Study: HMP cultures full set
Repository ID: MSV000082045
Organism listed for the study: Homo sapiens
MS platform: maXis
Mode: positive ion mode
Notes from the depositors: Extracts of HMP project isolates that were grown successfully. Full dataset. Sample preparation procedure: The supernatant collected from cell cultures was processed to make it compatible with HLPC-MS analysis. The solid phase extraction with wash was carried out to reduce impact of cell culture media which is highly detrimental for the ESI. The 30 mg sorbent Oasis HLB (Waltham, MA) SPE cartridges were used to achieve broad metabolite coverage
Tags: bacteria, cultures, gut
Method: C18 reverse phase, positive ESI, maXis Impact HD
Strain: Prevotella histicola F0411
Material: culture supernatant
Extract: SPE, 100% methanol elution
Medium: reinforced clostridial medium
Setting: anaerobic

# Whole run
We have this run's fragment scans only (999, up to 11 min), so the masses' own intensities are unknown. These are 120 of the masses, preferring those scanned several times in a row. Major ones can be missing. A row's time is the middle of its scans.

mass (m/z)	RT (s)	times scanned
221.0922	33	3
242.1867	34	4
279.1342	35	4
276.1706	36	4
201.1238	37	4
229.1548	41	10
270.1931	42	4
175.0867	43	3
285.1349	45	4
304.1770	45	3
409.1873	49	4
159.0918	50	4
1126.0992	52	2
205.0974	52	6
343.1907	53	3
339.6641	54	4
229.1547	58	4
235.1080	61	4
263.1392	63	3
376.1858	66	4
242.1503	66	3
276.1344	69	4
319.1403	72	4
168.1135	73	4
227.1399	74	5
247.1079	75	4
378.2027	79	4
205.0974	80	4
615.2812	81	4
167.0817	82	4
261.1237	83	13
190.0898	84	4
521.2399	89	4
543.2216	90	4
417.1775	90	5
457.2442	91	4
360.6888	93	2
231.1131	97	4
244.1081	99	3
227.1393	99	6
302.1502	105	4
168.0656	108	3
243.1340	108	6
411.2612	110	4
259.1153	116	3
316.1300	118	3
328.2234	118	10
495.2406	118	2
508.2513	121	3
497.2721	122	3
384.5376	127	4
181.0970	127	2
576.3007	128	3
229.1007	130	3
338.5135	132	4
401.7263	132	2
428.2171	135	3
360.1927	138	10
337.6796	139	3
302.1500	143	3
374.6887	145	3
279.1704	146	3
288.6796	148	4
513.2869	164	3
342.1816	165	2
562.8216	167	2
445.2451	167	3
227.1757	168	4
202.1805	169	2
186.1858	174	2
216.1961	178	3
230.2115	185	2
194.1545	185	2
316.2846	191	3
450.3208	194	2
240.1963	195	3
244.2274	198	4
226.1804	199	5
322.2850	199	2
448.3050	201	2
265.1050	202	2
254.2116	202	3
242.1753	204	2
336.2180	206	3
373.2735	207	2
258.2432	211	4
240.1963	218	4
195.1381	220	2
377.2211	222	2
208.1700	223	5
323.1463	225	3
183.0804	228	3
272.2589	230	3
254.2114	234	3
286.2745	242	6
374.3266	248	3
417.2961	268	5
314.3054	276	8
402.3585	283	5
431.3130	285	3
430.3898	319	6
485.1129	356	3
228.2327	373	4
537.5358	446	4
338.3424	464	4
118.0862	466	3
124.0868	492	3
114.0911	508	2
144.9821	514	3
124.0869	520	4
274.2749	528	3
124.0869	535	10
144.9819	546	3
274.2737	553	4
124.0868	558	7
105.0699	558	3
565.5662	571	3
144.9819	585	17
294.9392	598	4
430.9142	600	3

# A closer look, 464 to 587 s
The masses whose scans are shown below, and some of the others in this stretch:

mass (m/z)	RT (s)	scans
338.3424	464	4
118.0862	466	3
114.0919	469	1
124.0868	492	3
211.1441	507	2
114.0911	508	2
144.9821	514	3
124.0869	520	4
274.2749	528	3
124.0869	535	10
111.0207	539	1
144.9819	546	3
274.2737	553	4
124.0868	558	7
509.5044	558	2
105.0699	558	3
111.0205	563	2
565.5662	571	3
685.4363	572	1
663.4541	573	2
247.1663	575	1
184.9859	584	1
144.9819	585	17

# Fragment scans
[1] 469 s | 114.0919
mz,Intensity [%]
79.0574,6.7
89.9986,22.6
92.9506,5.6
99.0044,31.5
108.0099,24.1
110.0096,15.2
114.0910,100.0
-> Ion formula probably C6H12NO+.

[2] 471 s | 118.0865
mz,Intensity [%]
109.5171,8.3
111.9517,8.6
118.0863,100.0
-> Ion formula probably C5H12NO2+. A better scan would help confirm this.

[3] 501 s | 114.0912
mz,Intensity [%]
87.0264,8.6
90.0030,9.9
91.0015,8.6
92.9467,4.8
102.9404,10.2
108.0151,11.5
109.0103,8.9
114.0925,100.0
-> Ion formula C6H12NO+; adduct and structure open.

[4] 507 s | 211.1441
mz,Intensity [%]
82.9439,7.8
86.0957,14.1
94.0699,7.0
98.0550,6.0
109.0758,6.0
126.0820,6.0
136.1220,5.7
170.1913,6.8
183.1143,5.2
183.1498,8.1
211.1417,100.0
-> Ion C11H19N2O2+, likely [M+H]+ of C11H18N2O2; structure open.

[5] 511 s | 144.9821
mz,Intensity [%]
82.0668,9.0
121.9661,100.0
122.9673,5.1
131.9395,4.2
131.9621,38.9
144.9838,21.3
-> Ion formula probably C2H7ClO3P+. A better scan would help confirm this. Some main peaks are unassigned, so the spectrum may be mixed.

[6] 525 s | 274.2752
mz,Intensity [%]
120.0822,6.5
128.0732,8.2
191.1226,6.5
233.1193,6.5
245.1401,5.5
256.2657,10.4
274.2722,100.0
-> Ion formula probably C16H36NO2+. A better scan would help confirm this.

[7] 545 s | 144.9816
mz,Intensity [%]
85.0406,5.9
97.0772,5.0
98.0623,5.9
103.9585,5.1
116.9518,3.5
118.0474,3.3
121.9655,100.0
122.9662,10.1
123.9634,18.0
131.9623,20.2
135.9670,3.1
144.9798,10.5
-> Likely inorganic or metal-containing ion.

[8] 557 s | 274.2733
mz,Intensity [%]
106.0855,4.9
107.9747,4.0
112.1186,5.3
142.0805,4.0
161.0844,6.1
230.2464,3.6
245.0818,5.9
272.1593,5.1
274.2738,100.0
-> Ion formula probably C16H36NO2+.

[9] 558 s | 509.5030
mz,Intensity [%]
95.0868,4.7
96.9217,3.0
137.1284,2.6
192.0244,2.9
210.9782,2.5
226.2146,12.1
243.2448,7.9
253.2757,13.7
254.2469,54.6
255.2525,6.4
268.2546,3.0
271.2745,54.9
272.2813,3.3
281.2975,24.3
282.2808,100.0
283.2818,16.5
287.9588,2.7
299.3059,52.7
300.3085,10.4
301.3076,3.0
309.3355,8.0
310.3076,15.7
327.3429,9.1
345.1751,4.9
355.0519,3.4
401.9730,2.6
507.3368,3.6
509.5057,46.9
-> Ion formula C32H65N2O2+; adduct and structure open. A better scan would help confirm this.
Assigned peaks:
  m/z 509.5057 C32H65N2O2+ (precursor)
  m/z 310.3076 C20H40NO+
  m/z 299.3059 C18H39N2O+
  m/z 271.2745 C16H35N2O+
  m/z 254.2469 C16H32NO+
  m/z 226.2146 C14H28NO+

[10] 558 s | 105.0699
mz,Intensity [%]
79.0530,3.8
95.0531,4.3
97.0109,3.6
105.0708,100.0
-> Ion formula C8H9+; adduct and structure open. A better scan would help confirm this.

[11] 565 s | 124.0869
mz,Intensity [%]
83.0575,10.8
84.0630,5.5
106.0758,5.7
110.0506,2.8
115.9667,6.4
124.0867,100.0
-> Ion formula probably C6H10N3+.

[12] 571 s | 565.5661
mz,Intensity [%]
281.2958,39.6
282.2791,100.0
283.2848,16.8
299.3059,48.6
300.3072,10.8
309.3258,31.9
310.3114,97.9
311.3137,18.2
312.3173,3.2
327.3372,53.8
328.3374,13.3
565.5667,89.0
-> Likely N-[2-(hexadecanoylamino)ethyl]octadecanamide, CCCCCCCCCCCCCCCCCC(=O)NCCNC(=O)CCCCCCCCCCCCCCC or a close isomer (C36H72N2O2, [M+H]+).
Assigned peaks:
  m/z 565.5667 C36H73N2O2+ (precursor)
  m/z 327.3372 C20H43N2O+
  m/z 310.3114 C20H40NO+
  m/z 309.3258 C20H41N2+
  m/z 299.3059 C18H39N2O+
  m/z 282.2791 C18H36NO+
  m/z 281.2958 C18H37N2+

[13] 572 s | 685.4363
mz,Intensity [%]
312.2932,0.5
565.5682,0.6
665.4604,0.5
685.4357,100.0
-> Ion formula probably C42H63NaO4P+. A better scan would help confirm this.

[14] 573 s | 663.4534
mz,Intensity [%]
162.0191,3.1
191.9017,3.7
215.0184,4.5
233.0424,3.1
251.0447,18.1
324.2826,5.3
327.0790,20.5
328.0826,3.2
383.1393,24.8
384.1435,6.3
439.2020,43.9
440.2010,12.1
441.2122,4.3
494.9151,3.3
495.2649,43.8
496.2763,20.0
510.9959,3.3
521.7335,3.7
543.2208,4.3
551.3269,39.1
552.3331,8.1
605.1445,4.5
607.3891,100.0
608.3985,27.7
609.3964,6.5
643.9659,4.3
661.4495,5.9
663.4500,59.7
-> [M+H]+ of C42H63O4P. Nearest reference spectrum Tris(2,4-di-tert-butylphenyl)phosphate, CC(C)(C)c1ccc(OP(=O)(Oc2ccc(C(C)(C)C)cc2C(C)(C)C)Oc2ccc(C(C)(C)C)cc2C(C)(C)C)c(C(C)(C)C)c1; the fit is partial, so an isomer is as likely.
Assigned peaks:
  m/z 663.4500 C42H64O4P+ (precursor)
  m/z 608.3985 C38H57O4P+•
  m/z 607.3891 C38H56O4P+ (loss of C4H8)
  m/z 551.3269 C34H48O4P+
  m/z 495.2649 C30H40O4P+
  m/z 439.2020 C26H32O4P+
  m/z 383.1393 C22H24O4P+

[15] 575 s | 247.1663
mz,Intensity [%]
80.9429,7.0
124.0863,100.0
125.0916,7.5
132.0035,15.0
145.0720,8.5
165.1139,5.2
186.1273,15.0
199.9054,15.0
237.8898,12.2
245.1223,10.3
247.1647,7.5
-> Ion formula probably C12H19N6+. A better scan would help confirm this.
Assigned peaks:
  m/z 247.1647 C12H19N6+ (precursor)
  m/z 165.1139 C8H13N4+ (loss of C4H6N2)
  m/z 124.0863 C6H10N3+

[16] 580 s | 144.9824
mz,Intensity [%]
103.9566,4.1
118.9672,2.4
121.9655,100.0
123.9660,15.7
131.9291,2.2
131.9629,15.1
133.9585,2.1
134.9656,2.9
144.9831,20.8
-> Likely inorganic or metal-containing ion.

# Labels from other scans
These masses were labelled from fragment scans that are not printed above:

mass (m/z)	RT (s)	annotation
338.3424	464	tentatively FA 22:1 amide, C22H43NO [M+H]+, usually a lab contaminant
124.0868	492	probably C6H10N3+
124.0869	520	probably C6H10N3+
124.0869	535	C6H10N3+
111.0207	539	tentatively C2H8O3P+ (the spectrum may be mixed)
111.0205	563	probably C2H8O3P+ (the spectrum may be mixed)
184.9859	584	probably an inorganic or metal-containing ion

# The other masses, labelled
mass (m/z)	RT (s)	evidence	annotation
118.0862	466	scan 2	tentatively C5H12NO2+
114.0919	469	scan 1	tentatively C6H12NO+
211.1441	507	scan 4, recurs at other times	probably C11H18N2O2 [M+H]+ (perhaps background, or a peak's tail)
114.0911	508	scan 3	probably C6H12NO+
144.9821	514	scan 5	tentatively C2H7ClO3P+ (the spectrum may be mixed)
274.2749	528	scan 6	tentatively C16H36NO2+
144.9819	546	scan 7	probably an inorganic or metal-containing ion
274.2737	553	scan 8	tentatively C16H36NO2+
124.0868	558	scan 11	tentatively C6H10N3+
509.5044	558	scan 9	probably C32H65N2O2+
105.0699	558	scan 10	probably C8H9+
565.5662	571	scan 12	likely N-[2-(hexadecanoylamino)ethyl]octadecanamide or an isomer, C36H72N2O2 [M+H]+, usually a lab contaminant
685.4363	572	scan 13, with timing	probably [M+Na]+ of the molecule that gives 663.4541 (tentatively Tris(2,4-di-tert-butylphenyl)phosphate or an isomer), usually a lab contaminant
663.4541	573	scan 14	tentatively Tris(2,4-di-tert-butylphenyl)phosphate or an isomer, C42H63O4P [M+H]+, usually a lab contaminant
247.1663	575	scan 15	tentatively C12H19N6+
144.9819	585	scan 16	probably an inorganic or metal-containing ion

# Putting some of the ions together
- At 573 s, 2 masses probably come from one molecule, tentatively Tris(2,4-di-tert-butylphenyl)phosphate or an isomer (C42H63O4P), usually a lab contaminant: 663.4541 [M+H]+ and 685.4363 [M+Na]+.